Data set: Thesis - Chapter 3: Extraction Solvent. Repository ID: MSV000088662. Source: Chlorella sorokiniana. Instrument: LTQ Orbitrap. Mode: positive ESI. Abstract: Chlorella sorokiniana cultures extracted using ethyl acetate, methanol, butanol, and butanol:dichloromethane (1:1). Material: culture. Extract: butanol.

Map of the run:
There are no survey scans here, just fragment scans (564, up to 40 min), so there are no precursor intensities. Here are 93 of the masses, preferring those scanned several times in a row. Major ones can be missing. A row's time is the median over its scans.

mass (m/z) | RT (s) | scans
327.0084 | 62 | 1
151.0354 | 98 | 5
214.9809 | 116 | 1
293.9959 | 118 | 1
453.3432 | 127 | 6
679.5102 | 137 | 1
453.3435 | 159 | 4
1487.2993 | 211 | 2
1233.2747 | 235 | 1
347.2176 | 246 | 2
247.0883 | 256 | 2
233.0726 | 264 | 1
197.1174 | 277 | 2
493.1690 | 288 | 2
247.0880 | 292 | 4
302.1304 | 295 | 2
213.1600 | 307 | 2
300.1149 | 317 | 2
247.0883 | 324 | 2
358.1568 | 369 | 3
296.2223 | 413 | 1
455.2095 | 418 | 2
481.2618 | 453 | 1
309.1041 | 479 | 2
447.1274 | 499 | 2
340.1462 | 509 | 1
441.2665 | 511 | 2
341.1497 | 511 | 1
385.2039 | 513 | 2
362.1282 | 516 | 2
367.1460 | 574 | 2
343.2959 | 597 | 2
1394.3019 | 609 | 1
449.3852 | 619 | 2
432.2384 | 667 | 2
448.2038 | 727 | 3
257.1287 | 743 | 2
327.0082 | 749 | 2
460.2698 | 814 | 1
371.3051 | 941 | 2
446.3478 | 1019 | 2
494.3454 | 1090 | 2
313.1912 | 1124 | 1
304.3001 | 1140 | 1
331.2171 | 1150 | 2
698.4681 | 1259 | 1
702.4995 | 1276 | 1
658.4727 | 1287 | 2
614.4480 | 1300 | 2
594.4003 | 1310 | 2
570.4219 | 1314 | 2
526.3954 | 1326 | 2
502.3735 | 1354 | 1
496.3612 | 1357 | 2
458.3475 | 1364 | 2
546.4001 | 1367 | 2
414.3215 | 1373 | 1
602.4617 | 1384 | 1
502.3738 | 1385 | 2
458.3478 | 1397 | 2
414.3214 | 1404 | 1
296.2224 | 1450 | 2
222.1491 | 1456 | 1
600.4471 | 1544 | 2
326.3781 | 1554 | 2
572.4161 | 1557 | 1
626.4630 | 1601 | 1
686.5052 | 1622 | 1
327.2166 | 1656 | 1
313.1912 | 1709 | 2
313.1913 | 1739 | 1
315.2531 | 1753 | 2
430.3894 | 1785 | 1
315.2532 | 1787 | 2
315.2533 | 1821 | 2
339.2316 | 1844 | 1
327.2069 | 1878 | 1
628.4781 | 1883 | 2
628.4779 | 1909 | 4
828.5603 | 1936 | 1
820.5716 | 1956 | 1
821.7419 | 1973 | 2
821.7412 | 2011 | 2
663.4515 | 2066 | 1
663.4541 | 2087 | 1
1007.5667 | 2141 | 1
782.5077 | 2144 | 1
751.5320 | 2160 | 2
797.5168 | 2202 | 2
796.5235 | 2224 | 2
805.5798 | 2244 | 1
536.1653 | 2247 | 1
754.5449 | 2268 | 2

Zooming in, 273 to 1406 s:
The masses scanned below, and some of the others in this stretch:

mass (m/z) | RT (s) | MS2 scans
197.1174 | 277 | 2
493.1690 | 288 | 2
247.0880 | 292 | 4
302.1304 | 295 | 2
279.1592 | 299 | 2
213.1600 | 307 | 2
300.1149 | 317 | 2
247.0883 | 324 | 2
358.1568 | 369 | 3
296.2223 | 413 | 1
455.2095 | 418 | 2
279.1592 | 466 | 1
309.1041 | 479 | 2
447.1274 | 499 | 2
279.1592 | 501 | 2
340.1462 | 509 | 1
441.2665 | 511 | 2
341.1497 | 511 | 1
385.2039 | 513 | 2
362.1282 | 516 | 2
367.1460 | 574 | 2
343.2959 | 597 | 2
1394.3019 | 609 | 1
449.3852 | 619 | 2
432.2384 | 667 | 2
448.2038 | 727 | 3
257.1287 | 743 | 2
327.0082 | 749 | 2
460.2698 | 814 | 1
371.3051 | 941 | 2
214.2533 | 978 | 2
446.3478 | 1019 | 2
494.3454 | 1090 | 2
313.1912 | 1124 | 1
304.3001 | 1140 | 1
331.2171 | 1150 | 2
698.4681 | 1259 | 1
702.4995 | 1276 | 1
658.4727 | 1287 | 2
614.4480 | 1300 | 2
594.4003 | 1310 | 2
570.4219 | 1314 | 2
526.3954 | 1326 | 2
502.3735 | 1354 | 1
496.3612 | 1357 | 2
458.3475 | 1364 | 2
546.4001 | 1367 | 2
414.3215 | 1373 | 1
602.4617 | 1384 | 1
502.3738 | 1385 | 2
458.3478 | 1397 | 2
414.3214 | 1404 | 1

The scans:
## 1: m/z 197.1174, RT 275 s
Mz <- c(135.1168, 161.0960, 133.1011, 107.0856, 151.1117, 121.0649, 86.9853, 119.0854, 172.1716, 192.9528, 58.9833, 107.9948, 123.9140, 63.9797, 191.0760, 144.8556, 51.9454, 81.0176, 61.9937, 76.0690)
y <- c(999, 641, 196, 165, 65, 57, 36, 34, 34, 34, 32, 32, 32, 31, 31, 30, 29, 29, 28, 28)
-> Likely Loliolide, CC1(C)CC(O)CC2(C)OC(=O)C=C12 (C11H16O3, [M+H]+).
Fragment ions: m/z 107.0856 C8H11+; m/z 121.0649 C8H9O+; m/z 133.1011 C10H13+; m/z 135.1168 C10H15+; m/z 151.1117 C10H15O+; m/z 161.0960 C11H13O+
Candidates for C11H16O3 [M+H]+, with the chance of each: Loliolide, CC1(C)CC(O)CC2(C)OC(=O)C=C12 (78%); 8-hydroxy-5,5-dimethyl-4-oxatricyclo[5.2.1.02,6]decan-3-one, CC1(C)OC(=O)C2C3CC(O)C(C3)C21 (3%); other (19%)

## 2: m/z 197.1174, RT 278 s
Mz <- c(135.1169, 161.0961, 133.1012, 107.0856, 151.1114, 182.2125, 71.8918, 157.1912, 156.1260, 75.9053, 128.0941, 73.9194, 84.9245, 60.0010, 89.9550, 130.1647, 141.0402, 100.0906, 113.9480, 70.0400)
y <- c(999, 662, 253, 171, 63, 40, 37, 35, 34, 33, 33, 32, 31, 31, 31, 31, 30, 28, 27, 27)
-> Likely Loliolide, CC1(C)CC(O)CC2(C)OC(=O)C=C12 (C11H16O3, [M+H]+).
Fragment ions: m/z 107.0856 C8H11+; m/z 133.1012 C10H13+; m/z 135.1169 C10H15+; m/z 151.1114 C10H15O+; m/z 161.0961 C11H13O+
Candidates for C11H16O3 [M+H]+, with the chance of each: Loliolide, CC1(C)CC(O)CC2(C)OC(=O)C=C12 (78%); 8-hydroxy-5,5-dimethyl-4-oxatricyclo[5.2.1.02,6]decan-3-one, CC1(C)OC(=O)C2C3CC(O)C(C3)C21 (3%); other (19%)

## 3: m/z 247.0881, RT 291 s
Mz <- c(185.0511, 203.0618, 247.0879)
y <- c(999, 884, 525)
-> Candidate ion formulas, none certain: C14H16O2P+ 0.75. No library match.

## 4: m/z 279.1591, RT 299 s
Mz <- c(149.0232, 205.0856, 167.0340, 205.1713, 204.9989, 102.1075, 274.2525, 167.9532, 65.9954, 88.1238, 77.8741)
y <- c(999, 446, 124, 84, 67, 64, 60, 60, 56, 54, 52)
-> C16H23O4+; most likely C16H22O4 as [M+H]+. No structure assigned. Likely class: Benzene and substituted derivatives.
Fragment ions: m/z 149.0232 C8H5O3+; m/z 167.0340 C8H7O4+; m/z 205.0856 C12H13O3+

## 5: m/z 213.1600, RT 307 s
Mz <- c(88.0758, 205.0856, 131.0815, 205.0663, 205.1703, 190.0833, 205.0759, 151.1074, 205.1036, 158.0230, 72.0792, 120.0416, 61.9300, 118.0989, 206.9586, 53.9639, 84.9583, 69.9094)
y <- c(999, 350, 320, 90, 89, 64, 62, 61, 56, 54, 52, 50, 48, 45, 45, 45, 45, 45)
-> Small ions: 131.0815 C5H11N2O2+, 88.0758 C4H10NO+. Formula: undetermined. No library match.

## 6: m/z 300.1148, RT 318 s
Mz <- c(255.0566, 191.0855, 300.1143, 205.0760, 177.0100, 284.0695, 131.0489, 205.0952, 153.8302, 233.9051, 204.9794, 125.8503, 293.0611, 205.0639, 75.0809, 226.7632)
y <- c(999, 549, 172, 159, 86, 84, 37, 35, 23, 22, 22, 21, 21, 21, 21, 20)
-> Mass differences fit C2H7N to 255.0566. Candidate ion formulas, none certain: C18H19ClNO+ 0.66. Top candidate: [M+H]+ of C18H18ClNO. If C18H19ClNO+: peaks explained: 255.0566 C16H12ClO+, 191.0855 C15H11+, 177.0100 C10H6ClO+. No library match.

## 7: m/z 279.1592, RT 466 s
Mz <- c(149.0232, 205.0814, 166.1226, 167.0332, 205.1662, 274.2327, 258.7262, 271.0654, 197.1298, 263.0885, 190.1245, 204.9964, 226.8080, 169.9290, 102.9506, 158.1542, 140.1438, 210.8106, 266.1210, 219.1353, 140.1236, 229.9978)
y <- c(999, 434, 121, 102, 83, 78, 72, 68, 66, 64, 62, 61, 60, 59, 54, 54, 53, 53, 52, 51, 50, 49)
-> C16H23O4+; most likely C16H22O4 as [M+H]+. No structure assigned.
Fragment ions: m/z 149.0232 C8H5O3+; m/z 167.0332 C8H7O4+
Candidates for C16H22O4 [M+H]+, with the chance of each: Dibutyl phthalate, CCCCOC(=O)c1ccccc1C(=O)OCCCC (34%); Diisobutyl phthalate, CC(C)COC(=O)c1ccccc1C(=O)OCC(C)C (4%); other (62%)

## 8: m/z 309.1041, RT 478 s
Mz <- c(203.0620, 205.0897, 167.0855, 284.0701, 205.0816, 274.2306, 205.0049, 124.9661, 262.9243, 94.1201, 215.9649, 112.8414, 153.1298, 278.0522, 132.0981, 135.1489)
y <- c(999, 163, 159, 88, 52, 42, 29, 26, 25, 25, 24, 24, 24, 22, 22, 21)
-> Candidate ion formulas, none certain: C19H18O2P+ 0.09. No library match.

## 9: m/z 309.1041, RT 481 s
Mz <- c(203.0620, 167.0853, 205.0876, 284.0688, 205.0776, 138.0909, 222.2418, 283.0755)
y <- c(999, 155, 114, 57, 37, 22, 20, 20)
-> Candidate ion formulas, none certain: C19H18O2P+ 0.14. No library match.

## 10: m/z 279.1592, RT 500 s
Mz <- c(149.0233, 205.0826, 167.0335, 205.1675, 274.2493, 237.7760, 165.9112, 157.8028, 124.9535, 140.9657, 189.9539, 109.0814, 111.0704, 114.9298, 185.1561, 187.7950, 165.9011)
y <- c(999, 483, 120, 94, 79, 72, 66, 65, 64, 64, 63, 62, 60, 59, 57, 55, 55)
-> [M+H]+ of C16H22O4; a weak lead is Dibutyl phthalate, CCCCOC(=O)c1ccccc1C(=O)OCCCC or something close to it. A better scan would help confirm this.
Fragment ions: m/z 149.0233 C8H5O3+; m/z 167.0335 C8H7O4+
Candidates for C16H22O4 [M+H]+, with the chance of each: Dibutyl phthalate, CCCCOC(=O)c1ccccc1C(=O)OCCCC (27%); Diisobutyl phthalate, CC(C)COC(=O)c1ccccc1C(=O)OCC(C)C (3%); other (70%)

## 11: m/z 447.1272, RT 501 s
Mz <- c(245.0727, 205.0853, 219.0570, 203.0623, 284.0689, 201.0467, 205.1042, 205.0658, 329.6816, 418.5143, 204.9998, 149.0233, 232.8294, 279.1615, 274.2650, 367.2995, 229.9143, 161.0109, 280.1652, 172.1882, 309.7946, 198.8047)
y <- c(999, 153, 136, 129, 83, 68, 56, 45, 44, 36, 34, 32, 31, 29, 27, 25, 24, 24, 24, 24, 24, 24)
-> Best ion formula, uncertain: C26H25O3P2+.

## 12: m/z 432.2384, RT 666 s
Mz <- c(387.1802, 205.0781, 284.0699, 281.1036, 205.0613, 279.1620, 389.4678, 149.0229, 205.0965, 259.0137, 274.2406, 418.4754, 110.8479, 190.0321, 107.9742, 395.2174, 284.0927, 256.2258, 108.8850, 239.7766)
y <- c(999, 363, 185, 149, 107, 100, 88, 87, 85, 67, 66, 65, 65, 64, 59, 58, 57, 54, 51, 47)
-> Mass differences fit C2H7N to 387.1802. Small ions: 149.0229 C8H5O3+. Formula: undetermined. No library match.

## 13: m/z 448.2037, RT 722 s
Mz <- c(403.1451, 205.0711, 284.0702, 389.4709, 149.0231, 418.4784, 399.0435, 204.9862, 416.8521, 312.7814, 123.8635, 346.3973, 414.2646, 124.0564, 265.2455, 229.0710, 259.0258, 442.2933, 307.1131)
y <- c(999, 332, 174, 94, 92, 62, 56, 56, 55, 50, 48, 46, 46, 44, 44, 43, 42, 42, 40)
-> Mass differences fit C2H7N to 403.1451. Small ions: 149.0231 C8H5O3+. Formula: undetermined. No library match.

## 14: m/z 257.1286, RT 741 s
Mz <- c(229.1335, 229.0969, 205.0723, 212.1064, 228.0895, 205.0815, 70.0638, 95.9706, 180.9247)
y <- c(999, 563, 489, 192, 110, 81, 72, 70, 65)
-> Composition C15H17N2O2+; not identified further.
Fragment ions: m/z 212.1064 C14H14NO+; m/z 228.0895 C13H12N2O2+•; m/z 229.0969 C13H13N2O2+; m/z 229.1335 C14H17N2O+

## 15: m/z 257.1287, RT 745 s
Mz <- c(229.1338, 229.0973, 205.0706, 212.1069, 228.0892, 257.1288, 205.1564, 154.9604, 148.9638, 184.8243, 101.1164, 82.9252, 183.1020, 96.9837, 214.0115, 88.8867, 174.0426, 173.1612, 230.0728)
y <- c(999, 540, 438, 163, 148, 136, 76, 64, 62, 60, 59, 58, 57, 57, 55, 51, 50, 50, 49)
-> Best ion formula, uncertain: C15H17N2O2+. A better scan would help confirm this.
Fragment ions: m/z 212.1069 C14H14NO+; m/z 228.0892 C13H12N2O2+•; m/z 229.0973 C13H13N2O2+; m/z 229.1338 C14H17N2O+; m/z 257.1288 C15H17N2O2+ precursor

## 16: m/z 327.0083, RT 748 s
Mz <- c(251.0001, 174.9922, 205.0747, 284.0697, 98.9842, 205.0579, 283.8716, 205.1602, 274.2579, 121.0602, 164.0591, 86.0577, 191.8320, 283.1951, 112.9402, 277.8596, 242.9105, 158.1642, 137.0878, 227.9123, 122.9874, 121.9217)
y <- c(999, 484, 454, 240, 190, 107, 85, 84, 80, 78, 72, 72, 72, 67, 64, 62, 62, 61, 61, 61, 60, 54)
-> Best ion formula, uncertain: C9H19Cl3O4P+.
Candidates for C9H18Cl3O4P [M+H]+, with the chance of each: Tris(1-chloro-2-propyl)phosphate, CC(CCl)OP(=O)(OC(C)CCl)OC(C)CCl (27%); other (73%)

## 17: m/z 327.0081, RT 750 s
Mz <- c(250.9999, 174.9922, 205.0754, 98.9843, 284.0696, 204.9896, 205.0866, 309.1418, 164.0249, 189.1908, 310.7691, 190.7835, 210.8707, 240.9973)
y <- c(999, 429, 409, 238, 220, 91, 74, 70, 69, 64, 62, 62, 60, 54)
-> Best ion formula, uncertain: C9H19Cl3O4P+. This spectrum alone may not be enough to confirm it.
Candidates for C9H18Cl3O4P [M+H]+, with the chance of each: Tris(1-chloro-2-propyl)phosphate, CC(CCl)OP(=O)(OC(C)CCl)OC(C)CCl (16%); other (84%)

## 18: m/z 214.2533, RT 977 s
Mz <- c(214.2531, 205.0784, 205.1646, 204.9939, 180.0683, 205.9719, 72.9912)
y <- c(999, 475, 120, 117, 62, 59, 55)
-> Best ion formula, uncertain: C14H32N+.

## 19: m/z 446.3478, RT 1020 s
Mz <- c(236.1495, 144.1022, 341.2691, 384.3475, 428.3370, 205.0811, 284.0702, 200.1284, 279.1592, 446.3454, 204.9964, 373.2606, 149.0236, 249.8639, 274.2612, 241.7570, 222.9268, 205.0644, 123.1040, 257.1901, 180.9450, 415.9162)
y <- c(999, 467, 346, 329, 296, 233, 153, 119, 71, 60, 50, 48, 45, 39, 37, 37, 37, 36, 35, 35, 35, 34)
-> Fragments are those of a lyso-DGTS or lyso-DGTA betaine lipid. Mass fits LDGTS 14:0, C24H47NO6, as [M+H]+.
Fragment ions: m/z 144.1022 C7H14NO2+; m/z 149.0236 C8H5O3+; m/z 200.1284 C10H18NO3+; m/z 236.1495 C10H22NO5+; m/z 341.2691 C20H37O4+; m/z 384.3475 C23H46NO3+; m/z 428.3370 C24H46NO5+; m/z 446.3454 C24H48NO6+ precursor

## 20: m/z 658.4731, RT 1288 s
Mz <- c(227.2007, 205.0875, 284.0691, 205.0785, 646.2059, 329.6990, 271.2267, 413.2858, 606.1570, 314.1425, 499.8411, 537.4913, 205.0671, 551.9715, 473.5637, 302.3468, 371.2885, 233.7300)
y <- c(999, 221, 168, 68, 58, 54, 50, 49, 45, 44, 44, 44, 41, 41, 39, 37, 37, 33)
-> Best ion formula, uncertain: C32H68NO12+.
Fragment ions: m/z 227.2007 C14H27O2+; m/z 271.2267 C16H31O3+
Candidates for C32H64O12 [M+NH4]+, with the chance of each: CCCCCCCCCCCC(=O)OCCOCCOCCOCCOCCOCCOCCOCCOCCOCCO (14%); other (86%)

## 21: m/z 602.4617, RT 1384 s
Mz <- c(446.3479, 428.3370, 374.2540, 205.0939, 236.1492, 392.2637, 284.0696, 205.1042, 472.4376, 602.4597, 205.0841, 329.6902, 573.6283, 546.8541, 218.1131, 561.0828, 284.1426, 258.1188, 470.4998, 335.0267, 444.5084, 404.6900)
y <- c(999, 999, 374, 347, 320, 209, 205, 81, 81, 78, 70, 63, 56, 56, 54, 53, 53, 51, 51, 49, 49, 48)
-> Best ion formula, uncertain: C33H64NO8+.
Fragment ions: m/z 236.1492 C10H22NO5+; m/z 258.1188 C8H20NO8+; m/z 374.2540 C19H36NO6+; m/z 392.2637 C19H38NO7+; m/z 428.3370 C24H46NO5+; m/z 446.3479 C24H48NO6+; m/z 602.4597 C33H64NO8+ precursor

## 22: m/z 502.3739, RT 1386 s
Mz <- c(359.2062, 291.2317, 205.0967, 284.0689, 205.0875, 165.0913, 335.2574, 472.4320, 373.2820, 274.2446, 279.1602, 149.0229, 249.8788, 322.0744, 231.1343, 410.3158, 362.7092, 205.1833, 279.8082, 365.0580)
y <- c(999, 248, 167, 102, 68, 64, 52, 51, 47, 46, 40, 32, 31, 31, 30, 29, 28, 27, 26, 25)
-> Small ions: 165.0913 C10H13O2+. Candidate ion formulas, none certain: C27H52NO7+ 0.11. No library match.

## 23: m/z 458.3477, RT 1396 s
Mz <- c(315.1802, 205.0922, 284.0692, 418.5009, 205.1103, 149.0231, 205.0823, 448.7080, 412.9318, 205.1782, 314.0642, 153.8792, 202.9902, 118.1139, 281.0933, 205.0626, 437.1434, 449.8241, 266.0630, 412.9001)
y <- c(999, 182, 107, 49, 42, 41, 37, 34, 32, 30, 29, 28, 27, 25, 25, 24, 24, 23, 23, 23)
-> Candidate ion formulas, none certain: C25H48NO6+ 0.13. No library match.

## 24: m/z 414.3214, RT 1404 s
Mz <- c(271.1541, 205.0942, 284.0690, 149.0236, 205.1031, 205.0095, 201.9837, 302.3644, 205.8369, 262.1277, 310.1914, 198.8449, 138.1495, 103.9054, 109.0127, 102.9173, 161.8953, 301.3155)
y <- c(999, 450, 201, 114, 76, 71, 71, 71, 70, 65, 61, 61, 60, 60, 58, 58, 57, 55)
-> Candidate ion formulas, none certain: C23H44NO5+ 0.22. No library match.

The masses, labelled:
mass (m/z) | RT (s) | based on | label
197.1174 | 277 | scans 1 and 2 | likely Loliolide, C11H16O3 [M+H]+
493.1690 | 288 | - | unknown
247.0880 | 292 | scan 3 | unknown
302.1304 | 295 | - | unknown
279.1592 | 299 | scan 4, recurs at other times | probably C16H22O4 [M+H]+ (perhaps background, or a peak's tail)
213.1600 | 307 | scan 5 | unknown
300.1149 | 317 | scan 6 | unknown
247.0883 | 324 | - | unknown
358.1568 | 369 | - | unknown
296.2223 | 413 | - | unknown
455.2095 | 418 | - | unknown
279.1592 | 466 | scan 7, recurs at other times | probably C16H22O4 [M+H]+ (perhaps background, or a peak's tail)
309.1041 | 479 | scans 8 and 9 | unknown
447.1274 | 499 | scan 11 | tentatively C26H25O3P2+
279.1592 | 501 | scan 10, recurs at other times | tentatively Dibutyl phthalate or an isomer, C16H22O4 [M+H]+, usually a lab contaminant (perhaps background, or a peak's tail)
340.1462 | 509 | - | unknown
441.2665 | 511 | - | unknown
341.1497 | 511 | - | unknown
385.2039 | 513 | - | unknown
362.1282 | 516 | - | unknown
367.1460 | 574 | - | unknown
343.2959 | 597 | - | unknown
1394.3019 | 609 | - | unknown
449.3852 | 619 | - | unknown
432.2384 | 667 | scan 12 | unknown
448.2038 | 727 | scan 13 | unknown
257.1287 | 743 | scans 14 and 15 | C15H17N2O2+
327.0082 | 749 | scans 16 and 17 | tentatively C9H19Cl3O4P+
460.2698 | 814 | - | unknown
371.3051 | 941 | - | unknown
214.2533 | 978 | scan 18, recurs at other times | tentatively C14H32N+ (perhaps background, or a peak's tail)
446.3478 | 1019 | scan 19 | LDGTS 14:0, C24H47NO6 [M+H]+
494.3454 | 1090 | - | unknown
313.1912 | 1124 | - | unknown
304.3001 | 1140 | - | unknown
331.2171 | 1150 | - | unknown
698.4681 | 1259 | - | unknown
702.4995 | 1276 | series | probably a PEG-type polymer or detergent, one of a series 44.026 Da apart in neutral mass
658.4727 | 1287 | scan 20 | tentatively C32H68NO12+, in a PEG-type series, so probably a contaminant
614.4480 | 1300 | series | probably a PEG-type polymer or detergent, one of a series 44.026 Da apart in neutral mass
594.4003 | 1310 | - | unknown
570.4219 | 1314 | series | probably a PEG-type polymer or detergent, one of a series 44.026 Da apart in neutral mass
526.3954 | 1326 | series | probably a PEG-type polymer or detergent, one of a series 44.026 Da apart in neutral mass
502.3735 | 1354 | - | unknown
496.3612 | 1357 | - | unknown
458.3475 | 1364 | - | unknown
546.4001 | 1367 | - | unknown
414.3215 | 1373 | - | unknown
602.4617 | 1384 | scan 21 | tentatively C33H64NO8+
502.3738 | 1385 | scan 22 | unknown
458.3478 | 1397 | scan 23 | unknown
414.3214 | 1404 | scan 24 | unknown